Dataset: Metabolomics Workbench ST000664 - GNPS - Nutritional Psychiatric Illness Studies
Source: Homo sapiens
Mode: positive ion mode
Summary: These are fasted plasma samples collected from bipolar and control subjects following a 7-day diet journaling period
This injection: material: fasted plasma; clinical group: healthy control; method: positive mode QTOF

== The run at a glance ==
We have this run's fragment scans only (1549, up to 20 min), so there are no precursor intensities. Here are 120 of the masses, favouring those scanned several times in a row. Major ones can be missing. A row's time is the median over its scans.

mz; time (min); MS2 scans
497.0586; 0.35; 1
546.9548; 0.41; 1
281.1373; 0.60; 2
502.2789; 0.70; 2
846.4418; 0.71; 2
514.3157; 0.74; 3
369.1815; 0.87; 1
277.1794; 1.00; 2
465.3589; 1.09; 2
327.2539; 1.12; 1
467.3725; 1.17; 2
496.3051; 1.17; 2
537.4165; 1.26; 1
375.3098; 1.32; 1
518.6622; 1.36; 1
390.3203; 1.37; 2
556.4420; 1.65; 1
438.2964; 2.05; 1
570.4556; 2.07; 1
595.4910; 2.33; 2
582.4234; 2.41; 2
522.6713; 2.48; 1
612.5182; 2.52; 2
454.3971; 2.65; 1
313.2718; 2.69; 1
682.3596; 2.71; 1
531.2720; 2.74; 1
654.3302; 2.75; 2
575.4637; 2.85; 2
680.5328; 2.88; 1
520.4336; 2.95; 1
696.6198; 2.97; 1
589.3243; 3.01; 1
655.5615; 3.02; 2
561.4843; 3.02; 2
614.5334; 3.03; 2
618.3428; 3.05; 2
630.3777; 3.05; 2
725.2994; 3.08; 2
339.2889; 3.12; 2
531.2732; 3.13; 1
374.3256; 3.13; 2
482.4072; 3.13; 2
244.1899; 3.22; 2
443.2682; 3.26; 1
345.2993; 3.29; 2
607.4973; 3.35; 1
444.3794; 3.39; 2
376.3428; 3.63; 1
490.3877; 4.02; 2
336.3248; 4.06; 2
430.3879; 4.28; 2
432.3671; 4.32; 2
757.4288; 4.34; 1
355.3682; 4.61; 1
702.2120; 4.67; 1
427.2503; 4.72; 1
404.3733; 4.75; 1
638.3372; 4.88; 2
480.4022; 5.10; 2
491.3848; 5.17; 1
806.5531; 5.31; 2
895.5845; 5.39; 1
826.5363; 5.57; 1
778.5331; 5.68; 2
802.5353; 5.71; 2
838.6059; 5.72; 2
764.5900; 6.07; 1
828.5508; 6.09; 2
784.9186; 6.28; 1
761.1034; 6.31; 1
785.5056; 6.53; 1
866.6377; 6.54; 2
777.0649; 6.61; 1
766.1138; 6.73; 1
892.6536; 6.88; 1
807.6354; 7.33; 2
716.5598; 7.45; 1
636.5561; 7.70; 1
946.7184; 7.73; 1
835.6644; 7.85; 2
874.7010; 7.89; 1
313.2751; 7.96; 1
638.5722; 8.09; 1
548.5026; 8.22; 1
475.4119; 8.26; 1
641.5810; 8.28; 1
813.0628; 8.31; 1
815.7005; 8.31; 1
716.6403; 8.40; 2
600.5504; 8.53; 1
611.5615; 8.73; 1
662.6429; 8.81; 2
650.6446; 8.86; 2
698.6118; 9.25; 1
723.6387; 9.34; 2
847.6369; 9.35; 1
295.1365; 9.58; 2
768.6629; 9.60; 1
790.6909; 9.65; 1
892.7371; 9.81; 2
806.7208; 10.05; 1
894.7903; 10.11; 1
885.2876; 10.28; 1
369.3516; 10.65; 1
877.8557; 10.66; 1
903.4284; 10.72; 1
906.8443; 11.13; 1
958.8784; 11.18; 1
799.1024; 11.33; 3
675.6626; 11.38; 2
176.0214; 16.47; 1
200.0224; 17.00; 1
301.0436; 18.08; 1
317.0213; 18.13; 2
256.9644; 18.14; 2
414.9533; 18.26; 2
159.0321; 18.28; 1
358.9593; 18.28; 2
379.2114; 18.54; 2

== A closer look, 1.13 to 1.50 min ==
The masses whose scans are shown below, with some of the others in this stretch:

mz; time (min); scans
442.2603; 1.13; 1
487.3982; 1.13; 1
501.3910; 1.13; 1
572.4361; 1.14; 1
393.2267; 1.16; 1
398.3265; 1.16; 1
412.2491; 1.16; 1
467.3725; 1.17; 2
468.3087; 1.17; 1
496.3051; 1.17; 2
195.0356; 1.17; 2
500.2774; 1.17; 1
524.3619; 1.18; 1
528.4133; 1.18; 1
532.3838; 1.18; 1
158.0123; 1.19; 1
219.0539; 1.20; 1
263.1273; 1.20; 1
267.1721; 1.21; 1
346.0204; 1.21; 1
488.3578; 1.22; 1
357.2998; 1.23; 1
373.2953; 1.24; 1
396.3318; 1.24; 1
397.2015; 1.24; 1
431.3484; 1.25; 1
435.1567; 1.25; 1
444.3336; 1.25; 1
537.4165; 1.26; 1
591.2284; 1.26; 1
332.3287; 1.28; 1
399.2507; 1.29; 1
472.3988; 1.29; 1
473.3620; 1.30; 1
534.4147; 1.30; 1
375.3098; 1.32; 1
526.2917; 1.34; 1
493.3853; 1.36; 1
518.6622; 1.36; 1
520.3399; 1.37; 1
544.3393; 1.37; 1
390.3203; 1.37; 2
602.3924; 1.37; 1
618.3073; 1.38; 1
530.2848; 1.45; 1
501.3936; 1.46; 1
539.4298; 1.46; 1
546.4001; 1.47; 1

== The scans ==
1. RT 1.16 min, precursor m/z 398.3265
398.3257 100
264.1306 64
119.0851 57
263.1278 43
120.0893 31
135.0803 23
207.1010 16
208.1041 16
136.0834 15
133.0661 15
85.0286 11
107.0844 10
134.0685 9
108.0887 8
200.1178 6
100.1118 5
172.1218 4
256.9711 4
Ion formula probably C23H44NO4+.

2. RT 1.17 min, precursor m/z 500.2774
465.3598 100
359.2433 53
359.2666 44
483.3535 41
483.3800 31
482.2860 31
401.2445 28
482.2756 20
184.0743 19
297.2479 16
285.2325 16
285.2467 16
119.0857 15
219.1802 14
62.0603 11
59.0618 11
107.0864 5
Composition C25H43NO7P+; not identified further. A better scan would help confirm this.

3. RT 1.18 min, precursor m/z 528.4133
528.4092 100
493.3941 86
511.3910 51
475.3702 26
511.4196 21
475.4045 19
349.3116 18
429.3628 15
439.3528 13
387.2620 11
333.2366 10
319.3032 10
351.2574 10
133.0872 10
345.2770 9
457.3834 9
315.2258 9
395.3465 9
Ion formula probably C26H58NO9+. A better scan would help confirm this.

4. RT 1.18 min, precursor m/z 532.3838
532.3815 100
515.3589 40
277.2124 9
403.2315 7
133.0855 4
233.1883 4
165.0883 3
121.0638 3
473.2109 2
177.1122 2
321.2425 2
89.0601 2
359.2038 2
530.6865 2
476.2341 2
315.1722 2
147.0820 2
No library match. Formula: undetermined. Losses from the precursor: NH3 to 515.3589. Small ions: 89.0601 C4H9O2+.

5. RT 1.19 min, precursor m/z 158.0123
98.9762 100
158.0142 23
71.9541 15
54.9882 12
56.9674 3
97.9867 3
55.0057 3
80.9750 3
Likely inorganic or metal-containing ion. Estimated probability 0.80.

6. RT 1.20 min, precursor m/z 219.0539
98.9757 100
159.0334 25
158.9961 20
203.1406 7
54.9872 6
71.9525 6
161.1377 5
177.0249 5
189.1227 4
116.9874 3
Likely metal adduct ion. Estimated probability 0.60.

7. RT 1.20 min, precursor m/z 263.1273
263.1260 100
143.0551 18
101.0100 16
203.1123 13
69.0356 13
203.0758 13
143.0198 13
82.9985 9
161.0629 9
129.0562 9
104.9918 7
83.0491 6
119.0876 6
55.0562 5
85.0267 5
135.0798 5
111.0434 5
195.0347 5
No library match. Formula: undetermined.

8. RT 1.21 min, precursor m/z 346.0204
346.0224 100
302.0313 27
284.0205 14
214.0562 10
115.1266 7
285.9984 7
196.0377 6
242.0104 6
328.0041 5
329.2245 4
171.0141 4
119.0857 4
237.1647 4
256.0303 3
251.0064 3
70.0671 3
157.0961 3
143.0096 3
Likely metal adduct ion. Estimated probability 0.65.

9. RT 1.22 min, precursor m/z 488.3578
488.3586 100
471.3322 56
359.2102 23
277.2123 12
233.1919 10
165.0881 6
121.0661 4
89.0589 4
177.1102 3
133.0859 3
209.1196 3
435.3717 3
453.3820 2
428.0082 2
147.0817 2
C26H50NO7+; most likely C26H46O7 as [M+NH4]+. No structure assigned. A better scan would help confirm this. Estimated probability 0.92.
Peak assignments:
121.0661 C8H9O+
233.1919 C16H25O+
471.3322 C26H47O7+
488.3586 C26H50NO7+ (precursor)
Candidates for C26H46O7 [M+NH4]+, with the chance of each:
CC(C)(C)CC(C)(C)c1ccc(OCCOCCOCCOCCOCCOCCO)cc1, p=0.47
none of these, p=0.53

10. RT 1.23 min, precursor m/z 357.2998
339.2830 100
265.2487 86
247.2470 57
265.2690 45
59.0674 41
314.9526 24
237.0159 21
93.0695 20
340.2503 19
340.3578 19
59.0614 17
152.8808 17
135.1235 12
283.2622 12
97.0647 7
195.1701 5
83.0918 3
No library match. Formula: undetermined. Small ions: 93.0695 C7H9+, 59.0614 C2H7N2+.

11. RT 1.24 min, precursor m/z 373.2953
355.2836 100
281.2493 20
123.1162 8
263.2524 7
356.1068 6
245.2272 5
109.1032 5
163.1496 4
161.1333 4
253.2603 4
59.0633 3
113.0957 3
Tentatively the lipid MG 18:1;O (C21H40O5, [M+H]+). Estimated probability 0.65.
Peak assignments:
123.1162 C9H15+
245.2272 C18H29+
281.2493 C18H33O2+
355.2836 C21H39O4+

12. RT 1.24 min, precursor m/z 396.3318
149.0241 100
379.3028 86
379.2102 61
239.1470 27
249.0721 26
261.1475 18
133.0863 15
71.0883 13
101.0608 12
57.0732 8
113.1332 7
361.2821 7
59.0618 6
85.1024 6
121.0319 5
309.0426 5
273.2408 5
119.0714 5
Ion formula probably C20H46NO6+. The call may need more than this one scan.

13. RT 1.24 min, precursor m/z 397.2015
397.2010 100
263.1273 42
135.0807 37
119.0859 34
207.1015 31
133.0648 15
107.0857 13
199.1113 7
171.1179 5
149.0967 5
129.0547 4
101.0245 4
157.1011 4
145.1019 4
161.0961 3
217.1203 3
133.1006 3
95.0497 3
Ion formula probably C24H29O5+. Estimated probability 0.58.
Peak assignments:
95.0497 C6H7O+
101.0245 C4H5O3+
107.0857 C8H11+
119.0859 C9H11+
129.0547 C6H9O3+
133.0648 C9H9O+
133.1006 C10H13+
135.0807 C9H11O+
145.1019 C11H13+
149.0967 C10H13O+
157.1011 C12H13+
161.0961 C11H13O+
171.1179 C13H15+
199.1113 C14H15O+
207.1015 C12H15O3+
263.1273 C15H19O4+
397.2010 C24H29O5+ (precursor)
Candidates for C24H30O6 [M+H-H2O]+, with the chance of each:
Dimethyldibenzylidene sorbitol, Cc1ccc(C2OC3COC(c4ccc(C)c(C)c4)OC3C(C(O)CO)O2)cc1C, p=0.10
Cc1cc(C)cc(C2OC3COC(c4cc(C)cc(C)c4)OC3C(C(O)CO)O2)c1, p=0.03
none of these, p=0.87

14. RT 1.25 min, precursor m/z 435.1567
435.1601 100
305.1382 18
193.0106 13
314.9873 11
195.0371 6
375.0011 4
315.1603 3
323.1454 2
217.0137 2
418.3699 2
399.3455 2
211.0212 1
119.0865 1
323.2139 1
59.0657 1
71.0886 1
Ion formula probably C24H28KO5+. This ion alone may not settle the call.

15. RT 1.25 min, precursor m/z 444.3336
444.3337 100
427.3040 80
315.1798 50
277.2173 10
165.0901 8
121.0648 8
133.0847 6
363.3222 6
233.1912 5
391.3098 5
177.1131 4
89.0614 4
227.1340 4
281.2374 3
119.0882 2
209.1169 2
[M+NH4]+ of C24H42O6, probably CC(C)(C)CC(C)(C)c1ccc(OCCOCCOCCOCCOCCO)cc1. Estimated probability 0.73. Likely class: Benzene and substituted derivatives.
Peak assignments:
121.0648 C8H9O+
233.1912 C16H25O+ (piece *CCOc1ccc(C(C)(C)CC(C)(C)C)cc1)
315.1798 C16H27O6+ (piece *c1ccc(OCCOCCOCCOCCOCCO)cc1)
427.3040 C24H43O6+
444.3337 C24H46NO6+ (precursor)
Candidates for C24H42O6 [M+NH4]+, with the chance of each:
CC(C)(C)CC(C)(C)c1ccc(OCCOCCOCCOCCOCCO)cc1, p=0.73
CCCCCC(C)(C)c1ccc(OCCOCCOCCOCCOCCO)cc1, p=0.05
none of these, p=0.22

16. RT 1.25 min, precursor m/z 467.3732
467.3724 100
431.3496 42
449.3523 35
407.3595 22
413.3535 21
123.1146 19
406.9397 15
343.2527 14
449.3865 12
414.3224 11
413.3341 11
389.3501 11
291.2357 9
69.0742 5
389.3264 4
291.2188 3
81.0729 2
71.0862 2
Ion formula probably C28H51O5+. A better scan would help confirm this.

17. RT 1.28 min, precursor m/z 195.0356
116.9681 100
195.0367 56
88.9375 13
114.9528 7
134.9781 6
Likely inorganic or metal-containing ion. Estimated probability 0.80.

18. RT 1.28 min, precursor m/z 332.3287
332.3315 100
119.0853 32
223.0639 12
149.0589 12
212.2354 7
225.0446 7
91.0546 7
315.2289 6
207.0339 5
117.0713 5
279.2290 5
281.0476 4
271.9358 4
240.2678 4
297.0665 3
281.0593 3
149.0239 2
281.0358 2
Ion formula probably C23H42N+. A better scan would help confirm this.

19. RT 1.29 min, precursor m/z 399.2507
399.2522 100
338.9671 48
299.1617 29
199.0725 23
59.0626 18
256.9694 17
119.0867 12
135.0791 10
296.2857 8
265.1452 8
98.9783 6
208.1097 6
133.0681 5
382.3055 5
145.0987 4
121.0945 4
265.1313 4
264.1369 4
Ion formula probably C18H40O7P+.

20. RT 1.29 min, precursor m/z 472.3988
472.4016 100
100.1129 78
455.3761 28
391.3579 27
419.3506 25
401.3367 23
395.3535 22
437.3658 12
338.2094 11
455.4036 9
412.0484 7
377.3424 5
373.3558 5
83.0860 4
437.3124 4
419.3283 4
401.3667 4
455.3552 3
Composition C27H54NO5+; not identified further. Estimated probability 0.97.
Peak assignments:
83.0860 C6H11+
377.3424 C25H45O2+
391.3579 C26H47O2+
395.3535 C25H47O3+
419.3506 C27H47O3+
437.3658 C27H49O4+
455.3761 C27H51O5+
472.4016 C27H54NO5+ (precursor)

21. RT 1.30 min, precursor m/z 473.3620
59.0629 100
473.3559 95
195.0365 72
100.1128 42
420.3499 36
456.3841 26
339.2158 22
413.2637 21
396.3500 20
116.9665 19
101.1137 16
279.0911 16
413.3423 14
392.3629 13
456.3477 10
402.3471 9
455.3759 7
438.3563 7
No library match. Formula: undetermined. Losses from the precursor: C2H4O2 to 413.3423. Small ions: 100.1128 C6H14N+.

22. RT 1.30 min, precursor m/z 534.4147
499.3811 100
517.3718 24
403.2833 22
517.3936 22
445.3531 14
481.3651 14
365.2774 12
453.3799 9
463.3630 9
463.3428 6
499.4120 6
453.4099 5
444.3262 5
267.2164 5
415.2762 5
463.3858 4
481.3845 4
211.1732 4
Ion formula probably C32H56NO5+. Estimated probability 0.84.
Peak assignments:
403.2833 C25H39O4+
463.3428 C28H47O5+
499.3811 C32H51O4+
517.3936 C32H53O5+

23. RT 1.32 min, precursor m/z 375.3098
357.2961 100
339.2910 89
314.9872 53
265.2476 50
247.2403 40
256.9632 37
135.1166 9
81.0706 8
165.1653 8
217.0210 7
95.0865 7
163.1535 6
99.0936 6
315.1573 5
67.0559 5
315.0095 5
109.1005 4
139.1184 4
Composition C21H43O5+; not identified further. This ion alone may not settle the call.

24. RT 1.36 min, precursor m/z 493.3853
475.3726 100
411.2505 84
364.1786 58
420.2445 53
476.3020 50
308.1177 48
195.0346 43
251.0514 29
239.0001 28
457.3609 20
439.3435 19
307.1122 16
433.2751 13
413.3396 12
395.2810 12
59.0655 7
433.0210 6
Ion formula probably C30H53O5+. A better scan would help confirm this.

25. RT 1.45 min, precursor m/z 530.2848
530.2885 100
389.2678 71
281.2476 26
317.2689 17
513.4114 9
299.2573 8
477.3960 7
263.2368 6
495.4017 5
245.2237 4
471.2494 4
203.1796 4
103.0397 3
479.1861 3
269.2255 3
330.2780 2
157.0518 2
Ion formula probably C26H45NO8P+. Estimated probability 0.67.
Peak assignments:
103.0397 C4H7O3+
203.1796 C15H23+
263.2368 C18H31O+
281.2476 C18H33O2+
299.2573 C18H35O3+
317.2689 C18H37O4+
389.2678 C24H37O4+
471.2494 C24H40O7P+
530.2885 C26H45NO8P+ (precursor)

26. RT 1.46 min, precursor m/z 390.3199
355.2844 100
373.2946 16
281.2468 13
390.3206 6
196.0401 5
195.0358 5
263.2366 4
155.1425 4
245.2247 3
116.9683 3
C21H44NO5+; most likely C21H40O5 as [M+NH4]+. No structure assigned. Estimated probability 0.99.
Peak assignments:
263.2366 C18H31O+
281.2468 C18H33O2+
355.2844 C21H39O4+
373.2946 C21H41O5+
390.3206 C21H44NO5+ (precursor)

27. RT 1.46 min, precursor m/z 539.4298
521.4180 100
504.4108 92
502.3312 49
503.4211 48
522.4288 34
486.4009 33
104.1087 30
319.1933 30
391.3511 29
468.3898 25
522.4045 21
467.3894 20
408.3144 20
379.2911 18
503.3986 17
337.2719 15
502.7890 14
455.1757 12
Ion formula probably C32H59O6+. A better scan would help confirm this.

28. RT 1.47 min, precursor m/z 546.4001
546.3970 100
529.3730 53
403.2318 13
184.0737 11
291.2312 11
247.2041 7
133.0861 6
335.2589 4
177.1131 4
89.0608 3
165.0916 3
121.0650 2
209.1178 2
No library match. Formula: undetermined. Small ions: 89.0608 C4H9O2+.

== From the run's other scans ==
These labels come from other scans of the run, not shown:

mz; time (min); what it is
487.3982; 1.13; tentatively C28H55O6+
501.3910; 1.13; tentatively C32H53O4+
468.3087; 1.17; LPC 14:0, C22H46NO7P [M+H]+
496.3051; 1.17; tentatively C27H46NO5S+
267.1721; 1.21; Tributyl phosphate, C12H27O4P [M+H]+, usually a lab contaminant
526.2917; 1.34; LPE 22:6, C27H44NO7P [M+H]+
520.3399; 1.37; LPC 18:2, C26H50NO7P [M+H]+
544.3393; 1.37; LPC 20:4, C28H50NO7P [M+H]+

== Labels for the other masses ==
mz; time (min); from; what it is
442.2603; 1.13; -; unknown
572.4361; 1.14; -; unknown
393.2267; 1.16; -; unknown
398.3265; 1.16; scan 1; tentatively C23H44NO4+
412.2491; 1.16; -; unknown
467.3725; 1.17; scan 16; tentatively C28H51O5+
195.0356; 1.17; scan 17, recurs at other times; probably an inorganic or metal-containing ion (perhaps background, or a peak's tail)
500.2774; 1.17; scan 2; probably C25H43NO7P+
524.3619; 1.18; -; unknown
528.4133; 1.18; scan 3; tentatively C26H58NO9+
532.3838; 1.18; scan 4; unknown
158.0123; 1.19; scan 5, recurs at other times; probably an inorganic or metal-containing ion (perhaps background, or a peak's tail)
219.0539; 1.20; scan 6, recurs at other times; probably a metal adduct ion (perhaps background, or a peak's tail)
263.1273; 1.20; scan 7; unknown
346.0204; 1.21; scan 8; probably a metal adduct ion
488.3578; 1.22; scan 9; probably C26H46O7 [M+NH4]+
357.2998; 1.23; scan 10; unknown
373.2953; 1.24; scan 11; tentatively MG 18:1;O, C21H40O5 [M+H]+
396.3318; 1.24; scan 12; tentatively C20H46NO6+
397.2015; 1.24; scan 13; tentatively C24H29O5+
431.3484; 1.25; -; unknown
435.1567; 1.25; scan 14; tentatively C24H28KO5+
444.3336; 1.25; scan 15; likely CC(C)(C)CC(C)(C)c1ccc(OCCOCCOCCOCCOCCO)cc1, C24H42O6 [M+NH4]+, usually a lab contaminant
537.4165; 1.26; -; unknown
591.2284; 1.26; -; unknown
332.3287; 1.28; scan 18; tentatively C23H42N+
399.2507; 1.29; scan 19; tentatively C18H40O7P+
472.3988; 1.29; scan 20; C27H54NO5+
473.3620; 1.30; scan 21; unknown
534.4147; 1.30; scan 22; tentatively C32H56NO5+
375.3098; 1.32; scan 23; probably C21H43O5+
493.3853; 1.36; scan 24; tentatively C30H53O5+
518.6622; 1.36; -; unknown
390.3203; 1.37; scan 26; probably C21H40O5 [M+NH4]+
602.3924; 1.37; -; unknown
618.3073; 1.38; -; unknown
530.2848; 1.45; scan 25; tentatively C26H45NO8P+
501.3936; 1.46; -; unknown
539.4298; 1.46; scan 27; tentatively C32H59O6+
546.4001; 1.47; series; probably a PEG-type polymer or detergent, one of a series with steps of C2H4O